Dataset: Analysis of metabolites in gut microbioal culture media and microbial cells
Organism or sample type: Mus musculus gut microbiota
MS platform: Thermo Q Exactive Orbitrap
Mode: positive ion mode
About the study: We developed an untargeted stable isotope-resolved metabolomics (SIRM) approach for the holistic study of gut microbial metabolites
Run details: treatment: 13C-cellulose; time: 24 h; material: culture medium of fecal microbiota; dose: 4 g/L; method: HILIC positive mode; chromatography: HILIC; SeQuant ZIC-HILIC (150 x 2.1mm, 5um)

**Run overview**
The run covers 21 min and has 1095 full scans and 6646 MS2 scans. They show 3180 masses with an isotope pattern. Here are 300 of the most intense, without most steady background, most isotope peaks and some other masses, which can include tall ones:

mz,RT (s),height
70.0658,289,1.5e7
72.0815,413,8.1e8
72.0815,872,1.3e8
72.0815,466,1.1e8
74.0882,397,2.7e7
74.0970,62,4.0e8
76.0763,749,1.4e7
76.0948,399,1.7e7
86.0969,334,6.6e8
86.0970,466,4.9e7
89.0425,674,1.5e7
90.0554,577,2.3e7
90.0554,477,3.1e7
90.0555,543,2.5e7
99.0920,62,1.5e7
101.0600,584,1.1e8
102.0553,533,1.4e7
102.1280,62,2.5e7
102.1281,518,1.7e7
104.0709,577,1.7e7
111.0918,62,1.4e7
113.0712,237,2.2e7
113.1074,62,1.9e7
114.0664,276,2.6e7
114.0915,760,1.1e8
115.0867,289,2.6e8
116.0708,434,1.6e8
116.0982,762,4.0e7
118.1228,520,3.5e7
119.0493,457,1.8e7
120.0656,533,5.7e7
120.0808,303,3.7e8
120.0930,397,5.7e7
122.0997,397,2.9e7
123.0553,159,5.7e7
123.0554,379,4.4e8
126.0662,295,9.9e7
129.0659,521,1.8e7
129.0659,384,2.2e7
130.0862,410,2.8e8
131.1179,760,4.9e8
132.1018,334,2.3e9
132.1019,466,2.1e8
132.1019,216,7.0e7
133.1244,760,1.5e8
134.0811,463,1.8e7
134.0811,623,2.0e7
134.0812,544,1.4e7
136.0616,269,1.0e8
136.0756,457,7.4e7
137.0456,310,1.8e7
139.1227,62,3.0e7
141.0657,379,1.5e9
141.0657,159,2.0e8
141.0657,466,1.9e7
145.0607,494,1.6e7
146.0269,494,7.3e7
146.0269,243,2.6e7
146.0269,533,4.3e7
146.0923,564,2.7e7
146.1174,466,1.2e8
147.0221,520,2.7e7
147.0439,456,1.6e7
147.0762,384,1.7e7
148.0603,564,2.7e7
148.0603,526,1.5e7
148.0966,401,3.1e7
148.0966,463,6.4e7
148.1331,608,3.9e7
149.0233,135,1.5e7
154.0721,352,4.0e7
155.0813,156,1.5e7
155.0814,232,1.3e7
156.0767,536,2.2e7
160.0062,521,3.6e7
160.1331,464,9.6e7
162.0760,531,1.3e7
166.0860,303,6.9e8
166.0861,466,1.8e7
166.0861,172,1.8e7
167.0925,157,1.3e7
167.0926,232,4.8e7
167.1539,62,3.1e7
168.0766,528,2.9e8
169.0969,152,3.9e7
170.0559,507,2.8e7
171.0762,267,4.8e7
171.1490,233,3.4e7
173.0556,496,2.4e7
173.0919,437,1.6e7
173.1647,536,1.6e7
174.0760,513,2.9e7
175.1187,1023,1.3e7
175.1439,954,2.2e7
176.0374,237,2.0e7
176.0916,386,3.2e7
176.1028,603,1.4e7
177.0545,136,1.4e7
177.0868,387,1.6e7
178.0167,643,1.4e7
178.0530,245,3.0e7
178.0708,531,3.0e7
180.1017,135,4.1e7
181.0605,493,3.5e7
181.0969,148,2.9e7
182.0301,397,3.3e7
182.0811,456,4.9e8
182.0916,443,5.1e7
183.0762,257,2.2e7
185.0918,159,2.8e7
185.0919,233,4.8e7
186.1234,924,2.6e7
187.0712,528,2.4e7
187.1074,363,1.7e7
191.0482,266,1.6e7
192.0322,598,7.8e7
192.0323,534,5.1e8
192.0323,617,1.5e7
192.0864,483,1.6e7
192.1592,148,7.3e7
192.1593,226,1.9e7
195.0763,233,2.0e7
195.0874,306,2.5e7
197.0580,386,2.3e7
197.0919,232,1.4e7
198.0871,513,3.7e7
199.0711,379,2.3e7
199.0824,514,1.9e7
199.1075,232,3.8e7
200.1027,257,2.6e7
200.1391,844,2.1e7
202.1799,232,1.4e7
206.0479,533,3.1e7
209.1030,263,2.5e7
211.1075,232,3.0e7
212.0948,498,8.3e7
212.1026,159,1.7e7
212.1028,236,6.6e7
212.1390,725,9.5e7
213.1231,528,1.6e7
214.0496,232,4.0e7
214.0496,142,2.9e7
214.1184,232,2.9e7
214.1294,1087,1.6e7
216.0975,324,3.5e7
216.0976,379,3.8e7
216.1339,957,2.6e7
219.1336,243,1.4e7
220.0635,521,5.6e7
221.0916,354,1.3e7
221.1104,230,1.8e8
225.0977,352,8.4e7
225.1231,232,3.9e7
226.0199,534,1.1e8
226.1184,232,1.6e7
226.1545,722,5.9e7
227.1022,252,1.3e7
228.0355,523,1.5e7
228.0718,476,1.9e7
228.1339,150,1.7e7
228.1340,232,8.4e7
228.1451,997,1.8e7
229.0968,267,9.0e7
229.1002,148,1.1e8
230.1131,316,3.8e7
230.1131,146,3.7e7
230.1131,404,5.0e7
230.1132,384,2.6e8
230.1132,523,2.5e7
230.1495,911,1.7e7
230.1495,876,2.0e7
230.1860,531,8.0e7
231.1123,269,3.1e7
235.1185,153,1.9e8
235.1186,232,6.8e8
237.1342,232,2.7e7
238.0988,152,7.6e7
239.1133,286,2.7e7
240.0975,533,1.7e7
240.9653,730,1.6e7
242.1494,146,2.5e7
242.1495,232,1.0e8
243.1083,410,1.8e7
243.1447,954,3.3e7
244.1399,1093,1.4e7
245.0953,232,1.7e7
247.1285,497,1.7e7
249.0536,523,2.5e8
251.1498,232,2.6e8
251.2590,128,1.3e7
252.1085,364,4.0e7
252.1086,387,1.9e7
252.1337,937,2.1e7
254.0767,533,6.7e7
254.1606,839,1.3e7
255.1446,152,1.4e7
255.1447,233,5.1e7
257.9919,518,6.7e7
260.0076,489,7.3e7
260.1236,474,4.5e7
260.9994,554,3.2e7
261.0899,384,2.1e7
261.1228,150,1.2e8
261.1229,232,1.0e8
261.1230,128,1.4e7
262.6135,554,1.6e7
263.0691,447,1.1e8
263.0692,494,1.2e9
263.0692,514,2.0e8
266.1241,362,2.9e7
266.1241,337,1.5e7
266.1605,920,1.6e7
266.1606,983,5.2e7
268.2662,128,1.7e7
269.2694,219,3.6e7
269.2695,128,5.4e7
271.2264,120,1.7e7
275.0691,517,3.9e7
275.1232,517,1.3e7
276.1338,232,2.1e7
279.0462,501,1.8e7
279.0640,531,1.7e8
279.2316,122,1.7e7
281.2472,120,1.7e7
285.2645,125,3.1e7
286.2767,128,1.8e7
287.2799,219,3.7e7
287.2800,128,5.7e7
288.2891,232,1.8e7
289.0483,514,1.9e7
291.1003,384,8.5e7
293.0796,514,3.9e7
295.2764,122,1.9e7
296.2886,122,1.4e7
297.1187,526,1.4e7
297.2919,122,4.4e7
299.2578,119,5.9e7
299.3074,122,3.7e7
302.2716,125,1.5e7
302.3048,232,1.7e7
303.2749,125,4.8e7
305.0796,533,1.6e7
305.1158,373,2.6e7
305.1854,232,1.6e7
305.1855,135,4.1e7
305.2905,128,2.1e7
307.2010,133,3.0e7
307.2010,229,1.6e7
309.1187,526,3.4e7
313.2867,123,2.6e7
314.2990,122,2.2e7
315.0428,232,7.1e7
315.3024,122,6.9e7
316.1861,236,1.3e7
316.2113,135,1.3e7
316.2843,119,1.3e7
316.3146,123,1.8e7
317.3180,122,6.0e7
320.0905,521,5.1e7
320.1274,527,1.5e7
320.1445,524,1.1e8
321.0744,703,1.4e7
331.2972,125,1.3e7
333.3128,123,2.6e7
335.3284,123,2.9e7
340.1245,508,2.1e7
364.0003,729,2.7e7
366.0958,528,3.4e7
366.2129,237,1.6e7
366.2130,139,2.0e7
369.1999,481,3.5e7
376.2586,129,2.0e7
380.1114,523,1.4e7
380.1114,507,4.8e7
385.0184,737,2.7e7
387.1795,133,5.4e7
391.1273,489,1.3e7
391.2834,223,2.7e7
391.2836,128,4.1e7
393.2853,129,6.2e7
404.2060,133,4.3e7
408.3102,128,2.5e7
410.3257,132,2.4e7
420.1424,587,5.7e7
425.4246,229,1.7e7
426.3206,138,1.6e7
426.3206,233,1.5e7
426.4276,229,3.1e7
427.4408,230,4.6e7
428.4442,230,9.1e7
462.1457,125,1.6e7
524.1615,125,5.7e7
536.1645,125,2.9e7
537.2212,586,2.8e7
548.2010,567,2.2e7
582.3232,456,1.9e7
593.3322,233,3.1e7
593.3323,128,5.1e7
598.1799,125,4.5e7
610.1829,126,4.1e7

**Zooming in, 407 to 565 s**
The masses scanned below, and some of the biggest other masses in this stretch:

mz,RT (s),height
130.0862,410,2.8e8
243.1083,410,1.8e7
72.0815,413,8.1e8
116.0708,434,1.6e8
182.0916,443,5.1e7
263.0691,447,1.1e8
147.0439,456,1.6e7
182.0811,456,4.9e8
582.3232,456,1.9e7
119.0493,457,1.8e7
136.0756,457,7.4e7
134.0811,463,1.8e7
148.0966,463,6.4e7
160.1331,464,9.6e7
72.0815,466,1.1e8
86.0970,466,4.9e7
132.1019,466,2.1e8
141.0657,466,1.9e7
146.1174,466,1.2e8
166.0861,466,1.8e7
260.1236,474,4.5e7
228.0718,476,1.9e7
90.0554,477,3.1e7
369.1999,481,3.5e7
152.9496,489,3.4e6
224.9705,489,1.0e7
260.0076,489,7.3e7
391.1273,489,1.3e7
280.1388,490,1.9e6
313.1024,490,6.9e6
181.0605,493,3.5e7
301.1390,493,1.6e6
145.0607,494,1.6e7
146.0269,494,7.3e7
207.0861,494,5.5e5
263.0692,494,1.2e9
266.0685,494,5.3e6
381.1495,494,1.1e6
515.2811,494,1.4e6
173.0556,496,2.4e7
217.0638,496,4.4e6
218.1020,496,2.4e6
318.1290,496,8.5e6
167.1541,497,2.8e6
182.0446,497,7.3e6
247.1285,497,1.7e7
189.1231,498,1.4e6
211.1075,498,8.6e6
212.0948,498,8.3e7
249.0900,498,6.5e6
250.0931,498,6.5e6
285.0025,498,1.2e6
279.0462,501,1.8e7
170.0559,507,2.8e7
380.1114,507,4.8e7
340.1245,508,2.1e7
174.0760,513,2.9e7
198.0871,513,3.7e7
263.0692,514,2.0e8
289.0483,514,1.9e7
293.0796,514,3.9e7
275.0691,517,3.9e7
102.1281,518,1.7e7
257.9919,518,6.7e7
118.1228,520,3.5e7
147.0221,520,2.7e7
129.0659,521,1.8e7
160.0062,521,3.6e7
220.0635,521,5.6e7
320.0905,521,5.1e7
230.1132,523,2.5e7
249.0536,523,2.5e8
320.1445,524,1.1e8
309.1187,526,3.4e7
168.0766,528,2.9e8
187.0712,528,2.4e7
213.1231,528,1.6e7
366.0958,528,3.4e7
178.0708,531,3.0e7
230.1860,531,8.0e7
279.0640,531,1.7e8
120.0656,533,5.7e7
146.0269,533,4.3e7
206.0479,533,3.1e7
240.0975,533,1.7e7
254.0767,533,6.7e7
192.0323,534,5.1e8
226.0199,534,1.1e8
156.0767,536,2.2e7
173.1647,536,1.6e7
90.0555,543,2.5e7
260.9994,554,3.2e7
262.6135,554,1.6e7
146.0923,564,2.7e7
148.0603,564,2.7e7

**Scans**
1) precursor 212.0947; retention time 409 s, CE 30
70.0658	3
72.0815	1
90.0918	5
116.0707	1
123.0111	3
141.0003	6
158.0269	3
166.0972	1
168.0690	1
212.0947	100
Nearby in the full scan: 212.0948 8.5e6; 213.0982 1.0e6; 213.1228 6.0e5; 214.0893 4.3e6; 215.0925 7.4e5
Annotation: Best ion formula, uncertain: C7H18NO4S+.
Peak formulas, by exact mass: 70.0658 C4H8N+; 72.0815 C4H10N+ (C3H8O4S lost); 90.0918 C4H12NO+ (C3H6O3S lost); 116.0707 C5H10NO2+; 123.0111 C3H7O3S+ (C4H11NO lost); 168.0690 C5H14NO3S+ (C2H4O lost); 212.0947 C7H18NO4S+ precursor
Candidates for C7H17NO4S [M+H]+, with the chance of each: C[N+](C)(CCO)CCCS(=O)(=O)[O-] 0.27; CCN(CCO)CCCS(=O)(=O)O (in silico) 0.03; something else 0.70

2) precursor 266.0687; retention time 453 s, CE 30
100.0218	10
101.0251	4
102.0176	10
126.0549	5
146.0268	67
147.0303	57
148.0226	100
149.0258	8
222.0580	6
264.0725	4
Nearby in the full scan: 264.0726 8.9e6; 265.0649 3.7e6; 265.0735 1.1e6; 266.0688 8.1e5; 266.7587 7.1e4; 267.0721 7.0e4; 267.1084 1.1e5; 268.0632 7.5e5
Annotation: Best ion formula, uncertain: C9H16NO6S+.
Peak formulas, by exact mass: 100.0218 C4H6NS+ (C5H10O6 lost); 126.0549 C6H8NO2+ (C3H8O4S lost); 146.0268 C5H8NO2S+ (C4H8O4 lost); 148.0226 C8H6NS+

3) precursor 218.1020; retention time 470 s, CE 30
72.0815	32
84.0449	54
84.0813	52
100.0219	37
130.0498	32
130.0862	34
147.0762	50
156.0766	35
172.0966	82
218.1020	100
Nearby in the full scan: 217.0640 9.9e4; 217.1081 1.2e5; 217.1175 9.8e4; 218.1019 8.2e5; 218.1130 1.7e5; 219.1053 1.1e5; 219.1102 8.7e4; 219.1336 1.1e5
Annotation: Ion formula C9H16NO5+; adduct and structure open.
Peak formulas, by exact mass: 72.0815 C4H10N+ (C5H6O5 lost); 84.0449 C4H6NO+ (C5H10O4 lost); 84.0813 C5H10N+ (C4H6O5 lost); 130.0498 C5H8NO3+ (C4H8O2 lost); 130.0862 C6H12NO2+ (C3H4O3 lost); 172.0966 C8H14NO3+ (CH2O2 lost); 218.1020 C9H16NO5+ precursor

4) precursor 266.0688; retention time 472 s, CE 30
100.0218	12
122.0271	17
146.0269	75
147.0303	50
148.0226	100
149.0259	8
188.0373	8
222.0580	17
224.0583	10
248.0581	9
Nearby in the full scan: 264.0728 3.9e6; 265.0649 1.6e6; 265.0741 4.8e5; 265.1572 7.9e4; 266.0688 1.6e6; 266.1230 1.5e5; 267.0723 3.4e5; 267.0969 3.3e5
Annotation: Best ion formula, uncertain: C9H16NO6S+.
Peak formulas, by exact mass: 100.0218 C4H6NS+ (C5H10O6 lost); 122.0271 C3H8NO2S+ (C6H8O4 lost); 146.0269 C5H8NO2S+ (C4H8O4 lost); 148.0226 C8H6NS+; 188.0373 C7H10NO3S+ (C2H6O3 lost); 224.0583 C7H14NO5S+ (C2H2O lost); 248.0581 C9H14NO5S+ (H2O lost)

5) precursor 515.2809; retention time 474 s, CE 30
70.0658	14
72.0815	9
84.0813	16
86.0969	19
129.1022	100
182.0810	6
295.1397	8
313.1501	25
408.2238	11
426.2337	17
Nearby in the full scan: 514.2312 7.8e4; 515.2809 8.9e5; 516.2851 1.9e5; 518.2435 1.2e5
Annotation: Fragments with one fitting formula: 86.0969 C5H12N+, 84.0813 C5H10N+, 72.0815 C4H10N+, 70.0658 C4H8N+. Often a marker: 86.0969 (leucine or isoleucine immonium), 84.0813 (lysine or pipecolate immonium); isomers are possible. No formula scored well. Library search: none.

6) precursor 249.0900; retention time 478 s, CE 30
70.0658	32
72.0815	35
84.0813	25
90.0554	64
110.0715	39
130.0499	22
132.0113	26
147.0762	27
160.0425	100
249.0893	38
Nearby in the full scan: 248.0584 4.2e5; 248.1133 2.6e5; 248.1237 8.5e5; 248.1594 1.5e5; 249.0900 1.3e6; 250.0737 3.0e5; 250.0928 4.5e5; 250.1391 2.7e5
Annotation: Fragments with one fitting formula: 147.0762 C5H11N2O3+, 130.0499 C5H8NO3+, 90.0554 C3H8NO2+, 84.0813 C5H10N+, 72.0815 C4H10N+, 70.0658 C4H8N+. Often a marker: 84.0813 (lysine or pipecolate immonium), 70.0658 (proline immonium); isomers are possible. No formula scored well. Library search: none.

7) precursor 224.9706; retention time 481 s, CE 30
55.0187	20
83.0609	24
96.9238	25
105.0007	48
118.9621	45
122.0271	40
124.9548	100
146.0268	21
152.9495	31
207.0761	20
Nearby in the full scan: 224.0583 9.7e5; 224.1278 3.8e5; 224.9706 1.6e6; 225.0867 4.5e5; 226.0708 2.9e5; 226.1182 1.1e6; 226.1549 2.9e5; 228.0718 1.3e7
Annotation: Fragments with one fitting formula: 55.0187 C3H3O+. No formula scored well. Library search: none.

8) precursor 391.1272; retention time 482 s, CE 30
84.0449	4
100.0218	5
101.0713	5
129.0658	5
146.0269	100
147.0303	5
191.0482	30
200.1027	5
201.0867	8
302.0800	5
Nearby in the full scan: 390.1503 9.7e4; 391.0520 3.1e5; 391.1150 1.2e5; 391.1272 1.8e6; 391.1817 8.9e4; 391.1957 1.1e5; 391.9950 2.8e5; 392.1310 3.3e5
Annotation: Best ion formula, uncertain: C14H23N4O7S+.
Peak formulas, by exact mass: 100.0218 C4H6NS+; 101.0713 C4H9N2O+; 129.0658 C5H9N2O2+; 146.0269 C5H8NO2S+; 200.1027 C8H14N3O3+ (C6H9NO4S lost); 201.0867 C8H13N2O4+ (C6H10N2O3S lost); 302.0800 C11H16N3O5S+ (C3H7NO2 lost)

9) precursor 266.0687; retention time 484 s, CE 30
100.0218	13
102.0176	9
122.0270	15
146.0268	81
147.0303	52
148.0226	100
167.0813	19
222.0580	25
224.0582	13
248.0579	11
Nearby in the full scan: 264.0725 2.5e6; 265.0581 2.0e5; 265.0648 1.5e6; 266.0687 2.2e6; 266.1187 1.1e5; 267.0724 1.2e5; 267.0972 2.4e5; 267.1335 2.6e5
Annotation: Best ion formula, uncertain: C9H16NO6S+.
Peak formulas, by exact mass: 100.0218 C4H6NS+ (C5H10O6 lost); 122.0270 C3H8NO2S+ (C6H8O4 lost); 146.0268 C5H8NO2S+ (C4H8O4 lost); 148.0226 C8H6NS+; 224.0582 C7H14NO5S+ (C2H2O lost); 248.0579 C9H14NO5S+ (H2O lost)

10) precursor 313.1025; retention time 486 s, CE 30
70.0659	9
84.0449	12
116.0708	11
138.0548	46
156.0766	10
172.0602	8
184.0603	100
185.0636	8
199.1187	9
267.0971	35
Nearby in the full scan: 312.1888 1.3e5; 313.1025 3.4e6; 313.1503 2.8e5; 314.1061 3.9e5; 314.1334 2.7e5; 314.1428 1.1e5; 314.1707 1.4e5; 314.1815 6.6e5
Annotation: Likely formula C13H16N2O7 ([M+H]+, ion C13H17N2O7+).
Peak formulas, by exact mass: 70.0659 C4H8N+; 84.0449 C4H6NO+; 116.0708 C5H10NO2+ (C8H7NO5 lost); 138.0548 C7H8NO2+ (C6H9NO5 lost); 172.0602 C7H10NO4+ (C6H7NO3 lost); 184.0603 C8H10NO4+ (C5H7NO3 lost); 267.0971 C12H15N2O5+ (CH2O2 lost)

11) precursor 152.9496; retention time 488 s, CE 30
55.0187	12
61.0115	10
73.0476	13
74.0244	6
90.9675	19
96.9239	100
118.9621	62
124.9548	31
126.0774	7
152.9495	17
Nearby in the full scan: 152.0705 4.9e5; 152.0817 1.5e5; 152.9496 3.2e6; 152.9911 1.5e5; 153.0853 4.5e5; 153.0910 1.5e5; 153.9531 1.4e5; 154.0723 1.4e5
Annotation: Best ion formula, uncertain: C3H5OS3+.
Peak formulas, by exact mass: 55.0187 C3H3O+ (H2S3 lost); 61.0115 C2H5S+ (COS2 lost); 90.9675 C2H3S2+ (CH2OS lost); 96.9239 HS3+ (C3H4O lost); 118.9621 C3H3OS2+ (H2S lost); 124.9548 C2H5S3+ (CO lost); 152.9495 C3H5OS3+ precursor

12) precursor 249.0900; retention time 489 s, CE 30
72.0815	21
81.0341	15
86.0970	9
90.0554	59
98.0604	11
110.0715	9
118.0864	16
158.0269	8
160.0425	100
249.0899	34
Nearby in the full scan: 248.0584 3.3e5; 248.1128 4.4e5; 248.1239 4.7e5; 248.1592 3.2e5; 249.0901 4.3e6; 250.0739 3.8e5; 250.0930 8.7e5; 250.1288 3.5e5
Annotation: Best ion formula, uncertain: C9H17N2O4S+. Likely class: Carboxylic acids and derivatives.
Peak formulas, by exact mass: 72.0815 C4H10N+ (C5H7NO4S lost); 81.0341 C5H5O+ (C4H12N2O3S lost); 86.0970 C5H12N+ (C4H5NO4S lost); 90.0554 C3H8NO2+ (C6H9NO2S lost); 98.0604 C5H8NO+ (C4H9NO3S lost); 118.0864 C5H12NO2+ (C4H5NO2S lost); 158.0269 C6H8NO2S+ (C3H9NO2 lost); 160.0425 C6H10NO2S+ (C3H7NO2 lost); 249.0899 C9H17N2O4S+ precursor

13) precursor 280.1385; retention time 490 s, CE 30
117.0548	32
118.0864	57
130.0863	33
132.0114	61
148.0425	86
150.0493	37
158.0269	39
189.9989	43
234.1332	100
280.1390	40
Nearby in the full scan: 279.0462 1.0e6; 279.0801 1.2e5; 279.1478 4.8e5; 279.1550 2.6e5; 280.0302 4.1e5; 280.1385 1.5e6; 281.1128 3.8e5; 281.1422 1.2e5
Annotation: Likely formula C11H21NO7 ([M+H]+, ion C11H22NO7+).
Peak formulas, by exact mass: 117.0548 C5H9O3+ (C6H13NO4 lost); 118.0864 C5H12NO2+ (C6H10O5 lost); 130.0863 C6H12NO2+ (C5H10O5 lost); 234.1332 C10H20NO5+ (CH2O2 lost); 280.1390 C11H22NO7+ precursor

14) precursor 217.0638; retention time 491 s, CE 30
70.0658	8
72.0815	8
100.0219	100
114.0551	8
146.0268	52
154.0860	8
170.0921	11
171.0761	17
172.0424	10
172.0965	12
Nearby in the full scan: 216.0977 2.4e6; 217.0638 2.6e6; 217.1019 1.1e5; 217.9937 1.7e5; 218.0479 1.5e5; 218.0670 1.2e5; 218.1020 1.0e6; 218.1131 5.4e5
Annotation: Likely formula C8H12N2O3S ([M+H]+, ion C8H13N2O3S+).
Peak formulas, by exact mass: 70.0658 C4H8N+ (C4H5NO3S lost); 72.0815 C4H10N+ (C4H3NO3S lost); 100.0219 C4H6NS+ (C4H7NO3 lost); 114.0551 C5H8NO2+ (C3H5NOS lost); 146.0268 C5H8NO2S+ (C3H5NO lost); 154.0860 C8H12NO2+ (HNOS lost); 171.0761 C7H11N2O3+ (CH2S lost); 172.0424 C7H10NO2S+ (CH3NO lost)

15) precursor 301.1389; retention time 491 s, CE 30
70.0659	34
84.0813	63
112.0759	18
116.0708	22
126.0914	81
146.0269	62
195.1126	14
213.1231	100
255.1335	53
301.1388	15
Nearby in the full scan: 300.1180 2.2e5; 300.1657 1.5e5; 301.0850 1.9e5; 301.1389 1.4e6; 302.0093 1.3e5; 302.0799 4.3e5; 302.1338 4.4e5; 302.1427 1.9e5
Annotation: Likely formula C13H20N2O6 ([M+H]+, ion C13H21N2O6+).
Peak formulas, by exact mass: 70.0659 C4H8N+; 84.0813 C5H10N+; 112.0759 C6H10NO+ (C7H11NO5 lost); 116.0708 C5H10NO2+ (C8H11NO4 lost); 126.0914 C7H12NO+ (C6H9NO5 lost); 195.1126 C10H15N2O2+ (C3H6O4 lost); 213.1231 C10H17N2O3+ (C3H4O3 lost); 255.1335 C12H19N2O4+ (CH2O2 lost); 301.1388 C13H21N2O6+ precursor

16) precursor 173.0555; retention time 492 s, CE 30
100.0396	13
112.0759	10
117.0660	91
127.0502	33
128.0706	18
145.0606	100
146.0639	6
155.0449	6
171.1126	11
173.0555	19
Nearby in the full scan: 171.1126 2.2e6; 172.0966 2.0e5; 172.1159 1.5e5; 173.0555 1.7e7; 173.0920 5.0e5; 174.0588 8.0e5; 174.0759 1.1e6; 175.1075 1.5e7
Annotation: Ion formula C6H9N2O4+; adduct and structure open.
Peak formulas, by exact mass: 100.0396 C4H6NO2+ (C2H3NO2 lost); 117.0660 C4H9N2O2+ (C2O2 lost); 127.0502 C5H7N2O2+ (CH2O2 lost); 145.0606 C5H9N2O3+ (CO lost); 155.0449 C6H7N2O3+ (H2O lost); 173.0555 C6H9N2O4+ precursor

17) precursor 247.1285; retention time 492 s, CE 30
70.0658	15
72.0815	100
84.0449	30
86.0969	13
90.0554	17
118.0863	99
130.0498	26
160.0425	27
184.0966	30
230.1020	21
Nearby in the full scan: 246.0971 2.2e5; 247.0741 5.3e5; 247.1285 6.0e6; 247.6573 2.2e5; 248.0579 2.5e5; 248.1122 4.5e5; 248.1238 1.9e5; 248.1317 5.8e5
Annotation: Tentatively gamma-glutamylvaline, CC(C)C(NC(=O)CCC(N)C(=O)O)C(=O)O (C10H18N2O5, [M+H]+).
Peak formulas, by exact mass: 70.0658 C4H8N+ (C6H11NO5 lost); 72.0815 C4H10N+ (C6H9NO5 lost); 84.0449 C4H6NO+ (C6H13NO4 lost); 86.0969 C5H12N+ (C5H7NO5 lost); 90.0554 C3H8NO2+ (C7H11NO3 lost); 118.0863 C5H12NO2+ (C5H7NO3 lost); 130.0498 C5H8NO3+ (C5H11NO2 lost); 184.0966 C9H14NO3+ (CH5NO2 lost); 230.1020 C10H16NO5+ (NH3 lost)
Candidates for C10H18N2O5 [M+H]+, with the chance of each: gamma-glutamylvaline, CC(C)C(NC(=O)CCC(N)C(=O)O)C(=O)O 0.67; 2-amino-5-[[(1S)-1-carboxybutyl]amino]-5-oxopentanoic acid, CCCC(NC(=O)CCC(N)C(=O)O)C(=O)O 0.04; something else 0.29

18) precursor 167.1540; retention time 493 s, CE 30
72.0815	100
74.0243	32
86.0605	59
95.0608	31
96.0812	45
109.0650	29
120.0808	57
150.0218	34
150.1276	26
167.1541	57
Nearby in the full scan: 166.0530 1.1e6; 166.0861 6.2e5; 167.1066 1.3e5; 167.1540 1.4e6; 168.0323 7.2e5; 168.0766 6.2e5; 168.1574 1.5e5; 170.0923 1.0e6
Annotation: Ion formula C10H19N2+; adduct and structure open. Much of the strong signal is not assigned to this ion.

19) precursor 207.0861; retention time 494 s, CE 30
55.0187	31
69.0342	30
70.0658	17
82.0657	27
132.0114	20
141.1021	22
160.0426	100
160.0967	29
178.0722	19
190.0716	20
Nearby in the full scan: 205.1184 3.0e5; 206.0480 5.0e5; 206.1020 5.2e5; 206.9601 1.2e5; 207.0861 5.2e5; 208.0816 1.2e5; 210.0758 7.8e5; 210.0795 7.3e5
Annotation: Fragments with one fitting formula: 82.0657 C5H8N+, 70.0658 C4H8N+, 69.0342 C4H5O+, 55.0187 C3H3O+. Often a marker: 70.0658 (proline immonium); isomers are possible. No formula scored well. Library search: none.

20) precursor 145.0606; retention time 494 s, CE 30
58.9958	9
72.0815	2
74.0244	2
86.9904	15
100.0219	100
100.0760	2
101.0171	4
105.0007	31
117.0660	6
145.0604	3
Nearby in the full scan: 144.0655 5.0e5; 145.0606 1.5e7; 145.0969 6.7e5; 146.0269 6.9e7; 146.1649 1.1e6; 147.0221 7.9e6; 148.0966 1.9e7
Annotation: Appears at about the same time as scan 16, which has this ion among its fragments, so it may be a piece formed before the scan. Going by this scan only: Ion formula C5H9N2O3+; adduct and structure open. May be an in-source fragment. Much of the strong signal is not assigned to this ion.

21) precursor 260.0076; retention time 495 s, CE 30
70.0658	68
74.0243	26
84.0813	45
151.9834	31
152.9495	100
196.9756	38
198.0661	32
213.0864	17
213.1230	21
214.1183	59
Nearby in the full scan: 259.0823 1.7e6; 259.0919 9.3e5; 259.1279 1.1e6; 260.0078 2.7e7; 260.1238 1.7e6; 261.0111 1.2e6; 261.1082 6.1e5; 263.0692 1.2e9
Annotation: Fragments with one fitting formula: 74.0243 C2H4NO2+. No formula scored well. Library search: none.

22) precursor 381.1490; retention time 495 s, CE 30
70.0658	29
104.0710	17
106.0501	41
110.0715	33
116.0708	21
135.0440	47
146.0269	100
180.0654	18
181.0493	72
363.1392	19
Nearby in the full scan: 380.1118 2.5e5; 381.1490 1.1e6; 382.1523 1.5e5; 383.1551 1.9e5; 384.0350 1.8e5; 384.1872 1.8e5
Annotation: Mass differences fit H2O to 363.1392. Fragments with one fitting formula: 116.0708 C5H10NO2+, 106.0501 C3H8NO3+, 104.0710 C4H10NO2+, 70.0658 C4H8N+. Often a marker: 70.0658 (proline immonium); isomers are possible. No formula scored well. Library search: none.

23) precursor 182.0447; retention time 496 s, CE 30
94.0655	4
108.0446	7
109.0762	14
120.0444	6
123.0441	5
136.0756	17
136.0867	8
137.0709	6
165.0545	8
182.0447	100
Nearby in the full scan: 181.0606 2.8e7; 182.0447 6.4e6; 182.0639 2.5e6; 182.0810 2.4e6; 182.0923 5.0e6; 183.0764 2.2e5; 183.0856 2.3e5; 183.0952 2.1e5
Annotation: Best ion formula, uncertain: C8H8NO4+. Another ion of the same compound would help confirm this. The spectrum may be mixed.

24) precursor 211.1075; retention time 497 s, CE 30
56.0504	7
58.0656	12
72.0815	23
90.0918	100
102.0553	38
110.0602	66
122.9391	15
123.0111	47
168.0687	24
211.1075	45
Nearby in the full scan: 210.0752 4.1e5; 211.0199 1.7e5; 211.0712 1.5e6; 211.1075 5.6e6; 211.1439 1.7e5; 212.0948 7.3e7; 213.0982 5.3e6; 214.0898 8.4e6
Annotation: Best ion formula, uncertain: C10H15N2O3+. The call may need more than this one scan.
Peak formulas, by exact mass: 56.0504 C3H6N+ (C7H9NO3 lost); 58.0656 C3H8N+ (C7H7NO3 lost); 72.0815 C4H10N+ (C6H5NO3 lost); 90.0918 C4H12NO+ (C6H3NO2 lost); 102.0553 C4H8NO2+ (C6H7NO lost); 110.0602 C6H8NO+ (C4H7NO2 lost); 211.1075 C10H15N2O3+ precursor
Candidates for C10H14N2O3 [M+H]+, with the chance of each: Pelopurin A, O=C1C2CCCN2C(=O)C2(O)CCCN12 0.26; C=CCC1C(=O)N2CCCC2C(=O)N1O 0.06; something else 0.68

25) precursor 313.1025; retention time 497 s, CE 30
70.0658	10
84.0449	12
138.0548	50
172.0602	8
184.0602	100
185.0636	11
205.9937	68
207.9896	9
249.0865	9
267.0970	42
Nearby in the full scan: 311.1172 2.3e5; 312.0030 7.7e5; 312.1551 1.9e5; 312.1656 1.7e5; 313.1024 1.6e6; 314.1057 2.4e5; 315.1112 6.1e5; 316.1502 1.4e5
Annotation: Likely formula C13H16N2O7 ([M+H]+, ion C13H17N2O7+).
Peak formulas, by exact mass: 70.0658 C4H8N+; 84.0449 C4H6NO+; 138.0548 C7H8NO2+ (C6H9NO5 lost); 172.0602 C7H10NO4+ (C6H7NO3 lost); 184.0602 C8H10NO4+ (C5H7NO3 lost); 249.0865 C12H13N2O4+ (CH2O2 + H2O lost); 267.0970 C12H15N2O5+ (CH2O2 lost)

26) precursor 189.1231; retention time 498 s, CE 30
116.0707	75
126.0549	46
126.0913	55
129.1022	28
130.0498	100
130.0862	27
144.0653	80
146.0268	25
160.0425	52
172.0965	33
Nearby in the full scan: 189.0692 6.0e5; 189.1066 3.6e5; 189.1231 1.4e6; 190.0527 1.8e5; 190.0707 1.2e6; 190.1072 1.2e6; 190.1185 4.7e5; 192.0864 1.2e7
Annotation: Likely formula C8H16N2O3 ([M+H]+, ion C8H17N2O3+).
Peak formulas, by exact mass: 116.0707 C5H10NO2+ (C3H7NO lost); 126.0549 C6H8NO2+; 126.0913 C7H12NO+ (CH5NO2 lost); 129.1022 C6H13N2O+ (C2H4O2 lost); 130.0498 C5H8NO3+ (C3H9N lost); 130.0862 C6H12NO2+ (C2H5NO lost); 144.0653 C6H10NO3+ (C2H7N lost); 172.0965 C8H14NO3+ (NH3 lost)

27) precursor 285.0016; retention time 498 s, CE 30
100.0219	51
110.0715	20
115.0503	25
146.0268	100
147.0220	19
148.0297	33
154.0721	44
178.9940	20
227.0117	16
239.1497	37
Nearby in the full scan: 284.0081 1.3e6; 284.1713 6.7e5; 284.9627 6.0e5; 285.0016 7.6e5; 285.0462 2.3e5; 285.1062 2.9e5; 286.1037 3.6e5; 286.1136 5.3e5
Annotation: Fragments with one fitting formula: 115.0503 C4H7N2O2+. No formula scored well. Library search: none. The spectrum may be mixed.

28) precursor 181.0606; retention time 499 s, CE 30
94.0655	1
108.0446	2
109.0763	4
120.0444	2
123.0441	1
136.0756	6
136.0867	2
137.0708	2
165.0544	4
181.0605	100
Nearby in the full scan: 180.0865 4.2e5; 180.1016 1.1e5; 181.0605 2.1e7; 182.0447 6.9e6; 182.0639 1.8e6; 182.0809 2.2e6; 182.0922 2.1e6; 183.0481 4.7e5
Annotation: Ion formula C8H9N2O3+; adduct and structure open. Another ion of the same compound would help confirm this.

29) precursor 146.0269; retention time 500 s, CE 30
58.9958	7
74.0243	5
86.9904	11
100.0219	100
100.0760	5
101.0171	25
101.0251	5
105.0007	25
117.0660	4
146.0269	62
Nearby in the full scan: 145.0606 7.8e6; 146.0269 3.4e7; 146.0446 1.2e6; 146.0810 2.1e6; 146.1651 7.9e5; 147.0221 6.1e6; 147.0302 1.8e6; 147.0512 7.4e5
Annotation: Ion formula C5H8NO2S+; adduct and structure open. Likely class: Carboxylic acids and derivatives.
Peak formulas, by exact mass: 58.9958 C2H3S+ (C3H5NO2 lost); 74.0243 C2H4NO2+ (C3H4S lost); 86.9904 C3H3OS+ (C2H5NO lost); 100.0219 C4H6NS+ (CH2O2 lost); 105.0007 C3H5O2S+ (C2H3N lost); 146.0269 C5H8NO2S+ precursor

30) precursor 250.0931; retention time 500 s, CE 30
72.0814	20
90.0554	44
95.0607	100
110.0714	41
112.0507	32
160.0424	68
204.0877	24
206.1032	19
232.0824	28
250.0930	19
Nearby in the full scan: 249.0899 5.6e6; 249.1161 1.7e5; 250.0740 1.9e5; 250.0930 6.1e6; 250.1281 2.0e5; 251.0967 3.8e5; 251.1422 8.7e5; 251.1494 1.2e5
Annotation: Mass differences fit H2O to 232.0824, CO2 to 206.1032, CH2O2 to 204.0877. Fragments with one fitting formula: 95.0607 C5H7N2+, 90.0554 C3H8NO2+, 72.0814 C4H10N+. No formula scored well. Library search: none.

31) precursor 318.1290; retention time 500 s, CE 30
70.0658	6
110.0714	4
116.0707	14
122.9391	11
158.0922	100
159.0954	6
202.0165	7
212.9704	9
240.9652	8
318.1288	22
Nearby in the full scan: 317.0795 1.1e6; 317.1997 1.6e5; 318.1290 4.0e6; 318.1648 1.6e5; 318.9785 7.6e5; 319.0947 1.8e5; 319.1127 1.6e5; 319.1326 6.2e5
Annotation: Fragments with one fitting formula: 158.0922 C6H12N3O2+, 116.0707 C5H10NO2+, 70.0658 C4H8N+. Candidate ion formulas, none certain: C12H20N3O7+, score 0.46. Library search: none.

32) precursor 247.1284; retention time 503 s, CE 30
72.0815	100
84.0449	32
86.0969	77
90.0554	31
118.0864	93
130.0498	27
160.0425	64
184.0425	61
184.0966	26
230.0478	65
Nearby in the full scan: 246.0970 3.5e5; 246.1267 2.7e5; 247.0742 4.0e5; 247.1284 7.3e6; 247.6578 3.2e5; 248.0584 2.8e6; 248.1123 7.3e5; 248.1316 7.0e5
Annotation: Likely formula C10H18N2O5 ([M+H]+, ion C10H19N2O5+). Likely class: Carboxylic acids and derivatives.
Peak formulas, by exact mass: 72.0815 C4H10N+ (C6H9NO5 lost); 84.0449 C4H6NO+ (C6H13NO4 lost); 86.0969 C5H12N+ (C5H7NO5 lost); 90.0554 C3H8NO2+ (C7H11NO3 lost); 118.0864 C5H12NO2+ (C5H7NO3 lost); 130.0498 C5H8NO3+ (C5H11NO2 lost); 184.0966 C9H14NO3+ (CH5NO2 lost)

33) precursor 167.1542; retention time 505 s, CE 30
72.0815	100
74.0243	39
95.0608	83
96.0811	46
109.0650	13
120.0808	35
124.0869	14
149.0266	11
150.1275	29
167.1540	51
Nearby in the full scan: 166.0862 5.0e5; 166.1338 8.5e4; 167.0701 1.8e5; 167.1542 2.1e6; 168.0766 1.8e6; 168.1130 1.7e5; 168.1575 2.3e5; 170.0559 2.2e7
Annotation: Ion formula C10H19N2+; adduct and structure open.
Peak formulas, by exact mass: 72.0815 C4H10N+ (C6H9N lost); 95.0608 C5H7N2+ (C5H12 lost); 96.0811 C6H10N+ (C4H9N lost); 150.1275 C10H16N+ (NH3 lost); 167.1540 C10H19N2+ precursor

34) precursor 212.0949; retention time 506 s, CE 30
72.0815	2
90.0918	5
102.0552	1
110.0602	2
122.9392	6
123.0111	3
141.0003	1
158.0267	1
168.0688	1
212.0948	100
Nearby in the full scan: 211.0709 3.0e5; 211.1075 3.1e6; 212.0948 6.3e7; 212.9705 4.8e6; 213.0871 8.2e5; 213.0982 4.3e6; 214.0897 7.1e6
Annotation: Ion formula C7H18NO4S+; adduct and structure open. Likely class: Organic sulfonic acids and derivatives.
Peak formulas, by exact mass: 72.0815 C4H10N+ (C3H8O4S lost); 90.0918 C4H12NO+ (C3H6O3S lost); 102.0552 C4H8NO2+; 110.0602 C6H8NO+; 123.0111 C3H7O3S+ (C4H11NO lost); 168.0688 C5H14NO3S+ (C2H4O lost); 212.0948 C7H18NO4S+ precursor
Candidates for C7H17NO4S [M+H]+, with the chance of each: C[N+](C)(CCO)CCCS(=O)(=O)[O-] 0.18; something else 0.82

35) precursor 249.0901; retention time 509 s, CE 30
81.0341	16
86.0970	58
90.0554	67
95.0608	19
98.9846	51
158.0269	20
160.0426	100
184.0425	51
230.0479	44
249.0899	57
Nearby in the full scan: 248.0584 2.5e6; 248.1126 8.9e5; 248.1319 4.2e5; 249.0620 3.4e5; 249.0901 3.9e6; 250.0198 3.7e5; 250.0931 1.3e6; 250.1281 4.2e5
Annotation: Mass differences fit C3H9NO2 to 158.0269. Fragments with one fitting formula: 95.0608 C5H7N2+, 90.0554 C3H8NO2+, 86.0970 C5H12N+, 81.0341 C5H5O+. Often a marker: 86.0970 (leucine or isoleucine immonium); isomers are possible. No formula scored well. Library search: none.

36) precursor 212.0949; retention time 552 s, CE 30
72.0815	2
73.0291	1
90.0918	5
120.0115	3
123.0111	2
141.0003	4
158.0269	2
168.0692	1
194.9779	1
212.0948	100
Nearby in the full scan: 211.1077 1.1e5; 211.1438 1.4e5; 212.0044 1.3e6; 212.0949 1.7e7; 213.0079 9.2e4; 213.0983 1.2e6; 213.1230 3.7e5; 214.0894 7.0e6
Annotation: Ion formula C7H18NO4S+; adduct and structure open.
Peak formulas, by exact mass: 72.0815 C4H10N+ (C3H8O4S lost); 73.0291 C3H5O2+; 90.0918 C4H12NO+ (C3H6O3S lost); 123.0111 C3H7O3S+ (C4H11NO lost); 168.0692 C5H14NO3S+ (C2H4O lost); 212.0948 C7H18NO4S+ precursor
Candidates for C7H17NO4S [M+H]+, with the chance of each: C[N+](C)(CCO)CCCS(=O)(=O)[O-] 0.42; something else 0.58

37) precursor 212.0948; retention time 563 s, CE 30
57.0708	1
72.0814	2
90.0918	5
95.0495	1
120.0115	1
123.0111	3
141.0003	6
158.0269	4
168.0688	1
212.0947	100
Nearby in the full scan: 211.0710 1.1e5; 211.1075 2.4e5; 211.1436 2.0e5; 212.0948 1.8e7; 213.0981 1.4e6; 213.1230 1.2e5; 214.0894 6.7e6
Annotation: Best ion formula, uncertain: C7H18NO4S+. Likely class: Organic sulfonic acids and derivatives.
Peak formulas, by exact mass: 57.0708 C4H9+ (C3H9NO4S lost); 72.0814 C4H10N+ (C3H8O4S lost); 90.0918 C4H12NO+ (C3H6O3S lost); 95.0495 C6H7O+; 123.0111 C3H7O3S+ (C4H11NO lost); 168.0688 C5H14NO3S+ (C2H4O lost); 212.0947 C7H18NO4S+ precursor
Candidates for C7H17NO4S [M+H]+, with the chance of each: C[N+](C)(CCO)CCCS(=O)(=O)[O-] 0.28; CCN(CCO)CCCS(=O)(=O)O (in silico) 0.03; something else 0.69

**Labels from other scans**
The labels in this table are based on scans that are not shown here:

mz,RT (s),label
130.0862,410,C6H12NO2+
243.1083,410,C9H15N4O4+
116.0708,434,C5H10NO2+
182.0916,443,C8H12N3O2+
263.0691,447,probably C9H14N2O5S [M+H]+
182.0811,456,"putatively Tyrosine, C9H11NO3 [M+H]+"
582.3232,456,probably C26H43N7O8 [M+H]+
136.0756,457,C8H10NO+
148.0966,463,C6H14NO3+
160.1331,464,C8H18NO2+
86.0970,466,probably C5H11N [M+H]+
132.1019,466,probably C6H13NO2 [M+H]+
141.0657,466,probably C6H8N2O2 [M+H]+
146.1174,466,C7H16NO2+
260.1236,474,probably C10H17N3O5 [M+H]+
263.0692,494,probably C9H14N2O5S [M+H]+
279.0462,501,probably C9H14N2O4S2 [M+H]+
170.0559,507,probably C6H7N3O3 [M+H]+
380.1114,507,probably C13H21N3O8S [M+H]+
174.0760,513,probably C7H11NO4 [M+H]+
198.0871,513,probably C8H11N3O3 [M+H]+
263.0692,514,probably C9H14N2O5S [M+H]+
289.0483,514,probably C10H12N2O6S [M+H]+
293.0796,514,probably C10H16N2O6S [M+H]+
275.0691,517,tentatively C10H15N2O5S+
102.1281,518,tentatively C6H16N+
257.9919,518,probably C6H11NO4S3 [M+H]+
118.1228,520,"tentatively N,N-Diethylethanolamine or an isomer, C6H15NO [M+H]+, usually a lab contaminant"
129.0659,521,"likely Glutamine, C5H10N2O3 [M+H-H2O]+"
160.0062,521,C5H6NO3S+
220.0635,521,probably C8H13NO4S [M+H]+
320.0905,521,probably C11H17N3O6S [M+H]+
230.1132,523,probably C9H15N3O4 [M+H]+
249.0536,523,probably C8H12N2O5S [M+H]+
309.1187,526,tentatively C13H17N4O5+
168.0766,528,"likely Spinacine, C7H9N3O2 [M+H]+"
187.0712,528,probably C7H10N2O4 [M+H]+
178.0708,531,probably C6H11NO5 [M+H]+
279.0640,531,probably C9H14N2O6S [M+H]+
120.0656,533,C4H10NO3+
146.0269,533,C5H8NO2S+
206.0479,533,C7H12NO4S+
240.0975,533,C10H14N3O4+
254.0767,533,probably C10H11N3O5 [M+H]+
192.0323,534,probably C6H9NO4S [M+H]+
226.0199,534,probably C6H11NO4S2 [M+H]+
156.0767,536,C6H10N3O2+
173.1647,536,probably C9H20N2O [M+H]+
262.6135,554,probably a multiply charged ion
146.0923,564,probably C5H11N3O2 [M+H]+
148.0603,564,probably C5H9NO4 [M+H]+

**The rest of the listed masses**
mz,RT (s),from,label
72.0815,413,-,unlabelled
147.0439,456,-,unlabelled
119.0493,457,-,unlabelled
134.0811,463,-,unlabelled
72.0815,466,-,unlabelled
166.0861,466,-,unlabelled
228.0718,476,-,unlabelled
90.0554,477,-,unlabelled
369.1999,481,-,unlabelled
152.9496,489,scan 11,tentatively C3H5OS3+
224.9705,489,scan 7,unlabelled
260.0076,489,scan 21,unlabelled
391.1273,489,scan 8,tentatively C14H23N4O7S+
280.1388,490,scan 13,probably C11H21NO7 [M+H]+
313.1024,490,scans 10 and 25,probably C13H16N2O7 [M+H]+
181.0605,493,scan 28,probably C8H9N2O3+
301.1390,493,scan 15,probably C13H20N2O6 [M+H]+
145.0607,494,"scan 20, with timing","C5H9N2O3+, probably an in-source fragment of the molecule that gives 173.0556 (C6H9N2O4+)"
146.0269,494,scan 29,C5H8NO2S+
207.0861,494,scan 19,unlabelled
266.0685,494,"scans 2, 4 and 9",tentatively C9H16NO6S+
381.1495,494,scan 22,unlabelled
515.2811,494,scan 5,unlabelled
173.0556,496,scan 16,C6H9N2O4+
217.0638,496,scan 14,probably C8H12N2O3S [M+H]+
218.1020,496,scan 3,C9H16NO5+
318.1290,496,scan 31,unlabelled
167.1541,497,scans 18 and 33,probably C10H19N2+ (the spectrum may be mixed)
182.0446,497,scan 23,tentatively C8H8NO4+ (the spectrum may be mixed)
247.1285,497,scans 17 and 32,"tentatively gamma-glutamylvaline, C10H18N2O5 [M+H]+"
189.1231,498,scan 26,probably C8H16N2O3 [M+H]+
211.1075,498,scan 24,tentatively C10H15N2O3+
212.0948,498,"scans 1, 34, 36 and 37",tentatively C7H18NO4S+
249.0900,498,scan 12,tentatively C9H17N2O4S+
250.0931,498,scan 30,unlabelled
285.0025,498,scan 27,unlabelled
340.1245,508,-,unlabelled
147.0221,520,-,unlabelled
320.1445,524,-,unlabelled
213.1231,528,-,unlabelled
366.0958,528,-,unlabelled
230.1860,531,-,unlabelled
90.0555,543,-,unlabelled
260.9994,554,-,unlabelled